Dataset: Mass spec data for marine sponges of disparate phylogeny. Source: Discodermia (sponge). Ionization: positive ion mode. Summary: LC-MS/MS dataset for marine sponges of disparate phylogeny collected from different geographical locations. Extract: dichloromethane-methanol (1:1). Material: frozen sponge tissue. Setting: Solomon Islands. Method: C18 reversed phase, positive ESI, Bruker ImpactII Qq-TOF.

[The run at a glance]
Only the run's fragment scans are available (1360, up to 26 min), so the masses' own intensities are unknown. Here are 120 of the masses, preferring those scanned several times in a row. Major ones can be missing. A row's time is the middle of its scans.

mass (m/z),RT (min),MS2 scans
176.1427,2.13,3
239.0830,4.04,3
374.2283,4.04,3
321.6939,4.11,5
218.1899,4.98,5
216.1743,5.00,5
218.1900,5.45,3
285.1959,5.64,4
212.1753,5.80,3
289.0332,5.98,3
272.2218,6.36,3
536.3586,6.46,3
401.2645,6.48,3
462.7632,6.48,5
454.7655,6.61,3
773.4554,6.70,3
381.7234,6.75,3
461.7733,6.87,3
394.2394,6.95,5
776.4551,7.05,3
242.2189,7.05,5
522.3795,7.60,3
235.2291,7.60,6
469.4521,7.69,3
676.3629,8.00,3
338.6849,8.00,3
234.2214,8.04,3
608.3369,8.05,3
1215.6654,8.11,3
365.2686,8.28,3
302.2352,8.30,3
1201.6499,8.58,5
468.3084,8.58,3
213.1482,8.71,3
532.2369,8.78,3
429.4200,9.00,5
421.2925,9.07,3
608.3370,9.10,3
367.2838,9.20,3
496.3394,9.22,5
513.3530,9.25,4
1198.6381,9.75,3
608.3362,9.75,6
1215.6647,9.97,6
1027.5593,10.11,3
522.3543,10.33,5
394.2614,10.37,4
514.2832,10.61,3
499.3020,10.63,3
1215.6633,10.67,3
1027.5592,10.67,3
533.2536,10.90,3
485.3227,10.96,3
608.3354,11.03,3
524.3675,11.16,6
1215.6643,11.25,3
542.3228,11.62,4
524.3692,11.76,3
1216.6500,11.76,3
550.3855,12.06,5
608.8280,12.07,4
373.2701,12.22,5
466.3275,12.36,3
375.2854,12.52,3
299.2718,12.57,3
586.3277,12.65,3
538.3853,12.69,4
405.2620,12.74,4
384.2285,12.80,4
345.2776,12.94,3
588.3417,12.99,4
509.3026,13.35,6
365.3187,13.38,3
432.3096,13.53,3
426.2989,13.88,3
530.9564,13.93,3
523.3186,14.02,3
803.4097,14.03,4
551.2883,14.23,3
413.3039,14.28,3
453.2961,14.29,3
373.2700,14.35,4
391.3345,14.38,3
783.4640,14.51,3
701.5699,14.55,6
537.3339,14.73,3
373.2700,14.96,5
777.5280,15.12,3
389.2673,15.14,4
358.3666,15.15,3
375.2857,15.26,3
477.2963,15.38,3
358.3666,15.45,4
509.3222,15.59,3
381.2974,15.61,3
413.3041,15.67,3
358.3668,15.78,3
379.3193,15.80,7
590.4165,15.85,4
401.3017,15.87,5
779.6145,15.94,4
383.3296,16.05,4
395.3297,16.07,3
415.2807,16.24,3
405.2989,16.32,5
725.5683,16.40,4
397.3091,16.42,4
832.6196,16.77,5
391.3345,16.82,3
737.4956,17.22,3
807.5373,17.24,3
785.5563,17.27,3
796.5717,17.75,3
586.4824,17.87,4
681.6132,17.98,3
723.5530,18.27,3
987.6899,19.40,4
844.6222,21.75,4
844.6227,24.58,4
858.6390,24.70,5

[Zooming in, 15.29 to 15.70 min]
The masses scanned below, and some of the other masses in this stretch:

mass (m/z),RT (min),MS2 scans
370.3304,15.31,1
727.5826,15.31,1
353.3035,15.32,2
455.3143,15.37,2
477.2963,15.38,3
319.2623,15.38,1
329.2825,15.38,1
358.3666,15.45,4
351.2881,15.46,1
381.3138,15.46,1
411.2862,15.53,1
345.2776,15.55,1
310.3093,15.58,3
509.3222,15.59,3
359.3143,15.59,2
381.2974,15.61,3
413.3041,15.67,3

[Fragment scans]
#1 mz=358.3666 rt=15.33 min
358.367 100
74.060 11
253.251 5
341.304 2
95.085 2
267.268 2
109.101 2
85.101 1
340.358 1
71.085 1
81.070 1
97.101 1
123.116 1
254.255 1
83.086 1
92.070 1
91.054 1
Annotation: Ion C22H48NO2+, likely [M+H]+ of C22H47NO2; structure open. A better scan would help confirm this.
Fragment ions:
- 358.367 precursor
- 340.358 C22H46NO+ loss of H2O
- 123.116 C9H15+
- 109.101 C8H13+
- 97.101 C7H13+
- 95.085 C7H11+
- 92.070 C3H10NO2+
- 85.101 C6H13+
- 83.086 C6H11+
- 81.070 C6H9+
- 74.060 C3H8NO+
- 71.085 C5H11+

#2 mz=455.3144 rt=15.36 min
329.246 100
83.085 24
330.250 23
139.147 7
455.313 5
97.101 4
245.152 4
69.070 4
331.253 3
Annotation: Best ion formula, uncertain: C29H43O4+.
Fragment ions:
- 455.313 precursor
- 329.246 C22H33O2+
- 245.152 C16H21O2+
- 139.147 C10H19+
- 97.101 C7H13+
- 83.085 C6H11+

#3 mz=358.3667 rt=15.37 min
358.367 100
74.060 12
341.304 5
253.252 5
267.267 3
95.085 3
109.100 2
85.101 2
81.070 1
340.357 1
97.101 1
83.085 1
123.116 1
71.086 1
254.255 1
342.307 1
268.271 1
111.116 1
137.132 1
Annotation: Best ion formula, uncertain: C22H48NO2+. A better scan would help confirm this.
Structure candidates for C22H44O2 [M+NH4]+, most likely first:
- Butyl stearate, CCCCCCCCCCCCCCCCCC(=O)OCCCC, p=0.08
- behenic-acid, CCCCCCCCCCCCCCCCCCCCCC(=O)O, p=0.03
- something else, p=0.89
Fragment ions:
- 358.367 precursor
- 340.357 C22H46NO+ loss of H2O
- 137.132 C10H17+
- 123.116 C9H15+
- 111.116 C8H15+
- 109.100 C8H13+
- 97.101 C7H13+
- 95.085 C7H11+
- 85.101 C6H13+
- 83.085 C6H11+
- 81.070 C6H9+
- 74.060 C3H8NO+
- 71.086 C5H11+

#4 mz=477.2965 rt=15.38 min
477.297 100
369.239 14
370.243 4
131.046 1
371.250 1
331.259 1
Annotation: Ion C29H42NaO4+, likely [M+Na]+ of C29H42O4; structure open.
Fragment ions:
- 477.297 precursor
- 131.046 C7H8NaO+

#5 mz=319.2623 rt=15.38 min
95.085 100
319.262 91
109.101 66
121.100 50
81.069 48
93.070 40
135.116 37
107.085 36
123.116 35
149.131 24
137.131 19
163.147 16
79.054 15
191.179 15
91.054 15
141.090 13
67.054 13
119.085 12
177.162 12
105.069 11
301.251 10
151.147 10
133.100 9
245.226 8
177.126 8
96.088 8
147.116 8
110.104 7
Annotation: Composition C21H35O2+; not identified further.
Fragment ions:
- 319.262 precursor
- 301.251 C21H33O+ loss of H2O
- 245.226 C18H29+ loss of C3H6O2
- 191.179 C14H23+
- 177.162 C13H21+
- 177.126 C12H17O+
- 163.147 C12H19+
- 151.147 C11H19+
- 149.131 C11H17+
- 147.116 C11H15+
- 141.090 C8H13O2+
- 137.131 C10H17+
- 135.116 C10H15+
- 133.100 C10H13+
- 123.116 C9H15+
- 121.100 C9H13+
- 119.085 C9H11+
- 109.101 C8H13+
- 107.085 C8H11+
- 105.069 C8H9+
- 95.085 C7H11+
- 93.070 C7H9+
- 91.054 C7H7+
- 81.069 C6H9+
- 79.054 C6H7+
- 67.054 C5H7+

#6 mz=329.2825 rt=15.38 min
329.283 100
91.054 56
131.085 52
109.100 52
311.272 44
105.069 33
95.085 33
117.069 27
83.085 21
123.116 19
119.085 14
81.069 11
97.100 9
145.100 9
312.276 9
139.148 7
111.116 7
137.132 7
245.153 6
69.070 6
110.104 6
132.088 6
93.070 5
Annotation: Composition C23H37O+; not identified further.
Fragment ions:
- 329.283 precursor
- 311.272 C23H35+ loss of H2O
- 145.100 C11H13+
- 139.148 C10H19+
- 137.132 C10H17+
- 131.085 C10H11+
- 123.116 C9H15+
- 119.085 C9H11+
- 117.069 C9H9+
- 111.116 C8H15+
- 109.100 C8H13+
- 105.069 C8H9+
- 97.100 C7H13+
- 95.085 C7H11+
- 93.070 C7H9+
- 91.054 C7H7+
- 83.085 C6H11+
- 81.069 C6H9+
- 69.070 C5H9+

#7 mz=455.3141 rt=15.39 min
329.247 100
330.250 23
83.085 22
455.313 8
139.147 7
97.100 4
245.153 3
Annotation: Appears at about the same time as scan 4, and the two masses fit one molecule, C29H42O4, as [M+Na]+ there and [M+H]+ here. So this ion is probably C29H43O4+.
Fragment ions:
- 455.313 precursor
- 329.247 C22H33O2+
- 139.147 C10H19+
- 97.100 C7H13+
- 83.085 C6H11+

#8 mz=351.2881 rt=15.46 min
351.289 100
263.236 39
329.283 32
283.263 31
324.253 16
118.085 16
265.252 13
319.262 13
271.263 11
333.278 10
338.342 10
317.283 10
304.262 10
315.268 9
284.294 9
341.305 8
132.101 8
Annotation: Best ion formula, uncertain: C22H39O3+.
Structure candidates for C22H38O3 [M+H]+, most likely first:
- CC(O)C1(O)CCC2C3CCC4(C)CC(O)CCC4(C)C3CCC21C, p=0.13
- CC(O)C1(O)CC2C3CCC4(C)CC(O)CCC4(C)C3CCC2(C)C1, p=0.09
- something else, p=0.78
Fragment ions:
- 351.289 precursor
- 333.278 C22H37O2+ loss of H2O
- 319.262 C21H35O2+ loss of CH4O
- 315.268 C22H35O+ loss of 2 H2O
- 283.263 C18H35O2+ loss of C4H4O
- 271.263 C17H35O2+ loss of C5H4O
- 265.252 C18H33O+ loss of C4H6O2
- 263.236 C18H31O+ loss of C4H8O2

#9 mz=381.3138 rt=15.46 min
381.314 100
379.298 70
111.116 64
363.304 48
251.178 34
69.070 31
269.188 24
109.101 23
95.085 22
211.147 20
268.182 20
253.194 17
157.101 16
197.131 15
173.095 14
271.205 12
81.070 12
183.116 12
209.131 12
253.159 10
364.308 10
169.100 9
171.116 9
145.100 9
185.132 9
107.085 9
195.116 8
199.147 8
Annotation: Composition C27H41O+; not identified further.
Fragment ions:
- 381.314 precursor
- 363.304 C27H39+ loss of H2O
- 271.205 C19H27O+
- 269.188 C19H25O+
- 268.182 C19H24O+•
- 253.194 C19H25+
- 253.159 C18H21O+
- 251.178 C19H23+
- 211.147 C16H19+
- 209.131 C16H17+
- 199.147 C15H19+
- 197.131 C15H17+
- 195.116 C15H15+
- 185.132 C14H17+
- 183.116 C14H15+
- 173.095 C12H13O+
- 171.116 C13H15+
- 169.100 C13H13+
- 157.101 C12H13+
- 145.100 C11H13+
- 111.116 C8H15+
- 109.101 C8H13+
- 107.085 C8H11+
- 95.085 C7H11+
- 81.070 C6H9+
- 69.070 C5H9+

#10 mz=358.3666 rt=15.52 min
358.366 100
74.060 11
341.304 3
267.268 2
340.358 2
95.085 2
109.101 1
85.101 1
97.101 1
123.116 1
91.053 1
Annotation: Best ion formula, uncertain: C22H48NO2+. A better scan would help confirm this.
Fragment ions:
- 358.366 precursor
- 340.358 C22H46NO+ loss of H2O
- 123.116 C9H15+
- 109.101 C8H13+
- 97.101 C7H13+
- 95.085 C7H11+
- 85.101 C6H13+
- 74.060 C3H8NO+

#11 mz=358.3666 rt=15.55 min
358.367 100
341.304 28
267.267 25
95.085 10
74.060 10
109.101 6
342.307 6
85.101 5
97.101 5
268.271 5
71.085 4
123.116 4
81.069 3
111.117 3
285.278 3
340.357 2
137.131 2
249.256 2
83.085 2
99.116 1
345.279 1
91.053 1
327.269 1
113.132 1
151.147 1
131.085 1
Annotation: Best ion formula, uncertain: C22H48NO2+. A better scan would help confirm this.

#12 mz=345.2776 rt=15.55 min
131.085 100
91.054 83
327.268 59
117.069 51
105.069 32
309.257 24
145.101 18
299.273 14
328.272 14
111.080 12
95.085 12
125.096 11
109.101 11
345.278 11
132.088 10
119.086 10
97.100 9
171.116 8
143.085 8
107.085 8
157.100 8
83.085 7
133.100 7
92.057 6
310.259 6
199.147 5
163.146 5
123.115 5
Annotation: Composition C23H37O2+; not identified further.
Fragment ions:
- 345.278 precursor
- 327.268 C23H35O+ loss of H2O
- 309.257 C23H33+ loss of 2 H2O
- 299.273 C22H35+ loss of CH2O2
- 199.147 C15H19+
- 171.116 C13H15+
- 157.100 C12H13+
- 145.101 C11H13+
- 143.085 C11H11+
- 133.100 C10H13+
- 131.085 C10H11+
- 125.096 C8H13O+
- 123.115 C9H15+
- 119.086 C9H11+
- 117.069 C9H9+
- 111.080 C7H11O+
- 109.101 C8H13+
- 107.085 C8H11+
- 105.069 C8H9+
- 97.100 C7H13+
- 95.085 C7H11+
- 91.054 C7H7+
- 83.085 C6H11+

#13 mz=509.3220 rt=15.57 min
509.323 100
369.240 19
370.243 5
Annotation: Best ion formula, uncertain: C30H46NaO5+. This ion alone may not settle the call.

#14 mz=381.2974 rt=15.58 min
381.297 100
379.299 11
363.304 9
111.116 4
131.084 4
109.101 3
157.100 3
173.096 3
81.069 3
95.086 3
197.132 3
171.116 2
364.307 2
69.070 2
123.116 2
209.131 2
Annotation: Composition C21H42NaO4+; not identified further. This ion alone may not settle the call.

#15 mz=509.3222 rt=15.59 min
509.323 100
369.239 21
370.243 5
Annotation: Best ion formula, uncertain: C30H46NaO5+. This ion alone may not settle the call.

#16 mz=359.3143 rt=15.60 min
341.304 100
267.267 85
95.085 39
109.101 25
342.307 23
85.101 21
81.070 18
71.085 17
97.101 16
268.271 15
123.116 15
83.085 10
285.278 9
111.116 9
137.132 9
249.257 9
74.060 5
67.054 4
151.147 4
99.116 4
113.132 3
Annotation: C21H42O4, [M+H]+: MG 18:0 or an isomer (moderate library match).
Fragment ions:
- 341.304 C21H41O3+ loss of H2O
- 285.278 C18H37O2+ loss of C3H6O2
- 267.267 C18H35O+ loss of C3H8O3
- 249.257 C18H33+
- 151.147 C11H19+
- 137.132 C10H17+
- 123.116 C9H15+
- 111.116 C8H15+
- 109.101 C8H13+
- 99.116 C7H15+
- 97.101 C7H13+
- 95.085 C7H11+
- 85.101 C6H13+
- 83.085 C6H11+
- 81.070 C6H9+
- 71.085 C5H11+
- 67.054 C5H7+

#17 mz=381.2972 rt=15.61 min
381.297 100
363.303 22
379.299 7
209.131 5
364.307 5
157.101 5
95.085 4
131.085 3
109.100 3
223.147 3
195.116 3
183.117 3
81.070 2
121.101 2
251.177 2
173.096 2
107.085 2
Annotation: Elutes with scan 16, and the two masses fit one molecule, C21H42O4, as [M+H]+ there and [M+Na]+ here. So this ion is probably C21H42NaO4+.

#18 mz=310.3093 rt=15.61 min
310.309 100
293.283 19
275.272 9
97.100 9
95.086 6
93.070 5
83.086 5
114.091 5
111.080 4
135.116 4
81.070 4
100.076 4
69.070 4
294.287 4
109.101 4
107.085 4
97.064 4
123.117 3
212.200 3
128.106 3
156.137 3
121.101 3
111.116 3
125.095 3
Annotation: Ion C20H40NO+, likely [M+H]+ of C20H39NO; structure open.
Fragment ions:
- 310.309 precursor
- 293.283 C20H37O+ loss of NH3
- 275.272 C20H35+ loss of H2O + NH3
- 212.200 C13H26NO+ loss of C7H14
- 156.137 C9H18NO+
- 135.116 C10H15+
- 128.106 C7H14NO+
- 125.095 C8H13O+
- 123.117 C9H15+
- 121.101 C9H13+
- 114.091 C6H12NO+
- 111.116 C8H15+
- 111.080 C7H11O+
- 109.101 C8H13+
- 107.085 C8H11+
- 100.076 C5H10NO+
- 97.100 C7H13+
- 97.064 C6H9O+
- 95.086 C7H11+
- 93.070 C7H9+
- 83.086 C6H11+
- 81.070 C6H9+
- 69.070 C5H9+

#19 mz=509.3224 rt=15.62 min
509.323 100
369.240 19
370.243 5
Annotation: Best ion formula, uncertain: C30H46NaO5+. This ion alone may not settle the call.

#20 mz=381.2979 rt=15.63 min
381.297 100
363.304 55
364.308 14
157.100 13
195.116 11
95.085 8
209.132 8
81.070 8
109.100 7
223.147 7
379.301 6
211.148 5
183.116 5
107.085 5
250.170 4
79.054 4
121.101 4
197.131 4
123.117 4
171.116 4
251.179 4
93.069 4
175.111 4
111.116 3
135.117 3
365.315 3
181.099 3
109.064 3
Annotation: Appears at about the same time as scan 16, and together they fit one molecule, C21H42O4, as [M+H]+ there and [M+Na]+ here. So this ion is probably C21H42NaO4+.

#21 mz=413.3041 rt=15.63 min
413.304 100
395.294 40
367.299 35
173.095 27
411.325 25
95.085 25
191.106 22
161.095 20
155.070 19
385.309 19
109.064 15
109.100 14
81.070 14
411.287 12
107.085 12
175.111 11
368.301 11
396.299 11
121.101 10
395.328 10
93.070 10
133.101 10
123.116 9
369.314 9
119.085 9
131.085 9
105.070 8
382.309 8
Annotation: Composition C27H41O3+; not identified further.
Fragment ions:
- 413.304 precursor
- 395.294 C27H39O2+ loss of H2O
- 385.309 C26H41O2+ loss of CO
- 369.314 C26H41O+ loss of CO2
- 367.299 C26H39O+ loss of CH2O2
- 191.106 C12H15O2+
- 175.111 C12H15O+
- 173.095 C12H13O+
- 161.095 C11H13O+
- 155.070 C8H11O3+
- 133.101 C10H13+
- 131.085 C10H11+
- 123.116 C9H15+
- 121.101 C9H13+
- 119.085 C9H11+
- 109.100 C8H13+
- 109.064 C7H9O+
- 107.085 C8H11+
- 105.070 C8H9+
- 95.085 C7H11+
- 93.070 C7H9+
- 81.070 C6H9+

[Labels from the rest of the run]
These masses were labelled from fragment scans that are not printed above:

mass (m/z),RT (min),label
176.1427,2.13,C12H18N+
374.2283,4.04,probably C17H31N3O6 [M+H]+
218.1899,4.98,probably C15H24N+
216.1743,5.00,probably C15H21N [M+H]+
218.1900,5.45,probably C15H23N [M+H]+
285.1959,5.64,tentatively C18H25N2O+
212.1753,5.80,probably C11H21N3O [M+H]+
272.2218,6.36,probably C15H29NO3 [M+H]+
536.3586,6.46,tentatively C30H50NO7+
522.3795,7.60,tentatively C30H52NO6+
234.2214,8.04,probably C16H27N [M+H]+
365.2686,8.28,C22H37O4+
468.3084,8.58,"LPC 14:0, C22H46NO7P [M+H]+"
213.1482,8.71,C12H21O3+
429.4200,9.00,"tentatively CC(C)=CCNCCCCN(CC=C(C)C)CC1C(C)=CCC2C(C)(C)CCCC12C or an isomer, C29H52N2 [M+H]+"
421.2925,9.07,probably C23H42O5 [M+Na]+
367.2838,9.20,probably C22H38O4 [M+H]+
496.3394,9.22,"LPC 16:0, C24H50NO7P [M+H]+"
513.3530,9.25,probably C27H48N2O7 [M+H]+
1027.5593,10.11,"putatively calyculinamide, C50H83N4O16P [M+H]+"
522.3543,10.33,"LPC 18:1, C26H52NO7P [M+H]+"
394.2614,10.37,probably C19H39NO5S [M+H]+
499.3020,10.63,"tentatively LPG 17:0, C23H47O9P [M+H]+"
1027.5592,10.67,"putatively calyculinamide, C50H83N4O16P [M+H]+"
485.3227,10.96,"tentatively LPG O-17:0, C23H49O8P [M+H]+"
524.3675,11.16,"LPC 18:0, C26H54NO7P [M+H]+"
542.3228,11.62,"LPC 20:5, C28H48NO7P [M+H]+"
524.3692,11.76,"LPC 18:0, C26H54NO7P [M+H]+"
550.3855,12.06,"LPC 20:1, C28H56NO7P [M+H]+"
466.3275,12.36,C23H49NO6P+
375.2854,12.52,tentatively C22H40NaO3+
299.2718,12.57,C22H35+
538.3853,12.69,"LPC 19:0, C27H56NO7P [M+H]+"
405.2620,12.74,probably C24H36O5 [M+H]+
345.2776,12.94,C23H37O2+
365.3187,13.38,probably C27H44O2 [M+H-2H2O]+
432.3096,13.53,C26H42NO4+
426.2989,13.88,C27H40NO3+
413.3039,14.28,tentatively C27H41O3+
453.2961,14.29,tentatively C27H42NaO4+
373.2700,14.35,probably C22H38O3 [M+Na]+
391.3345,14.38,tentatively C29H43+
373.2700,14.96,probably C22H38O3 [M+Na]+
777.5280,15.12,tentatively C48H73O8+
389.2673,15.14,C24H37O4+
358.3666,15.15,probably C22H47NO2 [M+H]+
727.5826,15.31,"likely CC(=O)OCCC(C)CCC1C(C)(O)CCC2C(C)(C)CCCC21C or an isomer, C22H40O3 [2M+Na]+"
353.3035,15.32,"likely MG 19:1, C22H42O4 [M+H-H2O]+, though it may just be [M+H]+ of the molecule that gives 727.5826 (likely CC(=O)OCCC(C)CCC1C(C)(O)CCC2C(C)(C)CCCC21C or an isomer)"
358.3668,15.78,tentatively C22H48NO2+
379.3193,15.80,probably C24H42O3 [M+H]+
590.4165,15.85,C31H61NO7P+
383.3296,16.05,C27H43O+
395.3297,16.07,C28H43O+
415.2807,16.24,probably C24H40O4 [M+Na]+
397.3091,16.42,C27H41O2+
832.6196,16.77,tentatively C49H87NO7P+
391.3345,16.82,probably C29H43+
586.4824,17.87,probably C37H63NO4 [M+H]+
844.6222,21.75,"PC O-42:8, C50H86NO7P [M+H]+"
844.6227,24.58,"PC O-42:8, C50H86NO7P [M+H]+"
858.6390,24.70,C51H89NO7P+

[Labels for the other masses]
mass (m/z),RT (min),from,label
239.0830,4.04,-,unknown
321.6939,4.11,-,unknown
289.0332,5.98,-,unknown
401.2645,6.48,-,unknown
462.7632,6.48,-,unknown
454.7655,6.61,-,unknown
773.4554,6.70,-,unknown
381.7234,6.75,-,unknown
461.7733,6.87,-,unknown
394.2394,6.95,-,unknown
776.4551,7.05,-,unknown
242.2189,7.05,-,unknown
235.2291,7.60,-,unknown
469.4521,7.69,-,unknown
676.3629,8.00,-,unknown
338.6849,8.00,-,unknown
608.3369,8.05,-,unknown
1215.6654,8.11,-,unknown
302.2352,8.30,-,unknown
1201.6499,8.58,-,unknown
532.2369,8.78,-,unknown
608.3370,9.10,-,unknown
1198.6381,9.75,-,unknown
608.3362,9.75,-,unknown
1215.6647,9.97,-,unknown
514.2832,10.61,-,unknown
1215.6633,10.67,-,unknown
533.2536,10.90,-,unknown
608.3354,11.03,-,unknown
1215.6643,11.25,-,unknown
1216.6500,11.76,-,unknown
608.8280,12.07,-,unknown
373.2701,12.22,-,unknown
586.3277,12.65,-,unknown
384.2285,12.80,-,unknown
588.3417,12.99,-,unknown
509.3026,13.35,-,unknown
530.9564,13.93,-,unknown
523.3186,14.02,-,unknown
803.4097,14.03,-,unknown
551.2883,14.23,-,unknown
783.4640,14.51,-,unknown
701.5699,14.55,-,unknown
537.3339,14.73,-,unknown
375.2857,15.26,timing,probably [M+Na]+ of the molecule that gives 727.5826 (likely CC(=O)OCCC(C)CCC1C(C)(O)CCC2C(C)(C)CCCC21C or an isomer)
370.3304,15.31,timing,probably [M+NH4]+ of the molecule that gives 727.5826 (likely CC(=O)OCCC(C)CCC1C(C)(O)CCC2C(C)(C)CCCC21C or an isomer)
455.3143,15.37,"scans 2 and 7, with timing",probably [M+H]+ of the molecule that gives 477.2963 (C29H42O4)
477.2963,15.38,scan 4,probably C29H42O4 [M+Na]+
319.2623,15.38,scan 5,C21H35O2+
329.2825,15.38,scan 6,C23H37O+
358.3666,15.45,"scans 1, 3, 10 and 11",probably C22H47NO2 [M+H]+
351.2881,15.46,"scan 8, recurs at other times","tentatively C22H39O3+ (perhaps background, or a peak's tail)"
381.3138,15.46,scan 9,C27H41O+
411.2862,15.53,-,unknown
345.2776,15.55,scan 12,C23H37O2+
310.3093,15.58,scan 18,probably C20H39NO [M+H]+
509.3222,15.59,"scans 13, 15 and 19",tentatively C30H46NaO5+
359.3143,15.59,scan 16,"tentatively MG 18:0 or an isomer, C21H42O4 [M+H]+"
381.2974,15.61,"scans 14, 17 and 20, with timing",probably [M+Na]+ of the molecule that gives 359.3143 (tentatively MG 18:0 or an isomer)
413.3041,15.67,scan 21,C27H41O3+
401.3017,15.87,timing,probably [M+Na]+ of the molecule that gives 379.3193 (C24H42O3)
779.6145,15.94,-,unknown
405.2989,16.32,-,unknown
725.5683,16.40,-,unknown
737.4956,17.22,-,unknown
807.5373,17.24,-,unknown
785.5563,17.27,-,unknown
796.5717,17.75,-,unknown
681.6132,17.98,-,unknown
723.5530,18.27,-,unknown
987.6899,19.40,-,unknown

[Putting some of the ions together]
- At 15.31 min, 3 masses probably come from one molecule, likely CC(=O)OCCC(C)CCC1C(C)(O)CCC2C(C)(C)CCCC21C or an isomer (C22H40O3): 727.5826 [2M+Na]+, 375.2857 [M+Na]+ and 370.3304 [M+NH4]+.
- At 15.38 min, 2 masses probably come from one molecule, C29H42O4: 477.2963 [M+Na]+ and 455.3143 [M+H]+.
- At 15.59 min, 2 masses probably come from one molecule, tentatively MG 18:0 or an isomer (C21H42O4): 359.3143 [M+H]+ and 381.2974 [M+Na]+.
- At 15.80 min, 2 masses probably come from one molecule, C24H42O3: 379.3193 [M+H]+ and 401.3017 [M+Na]+.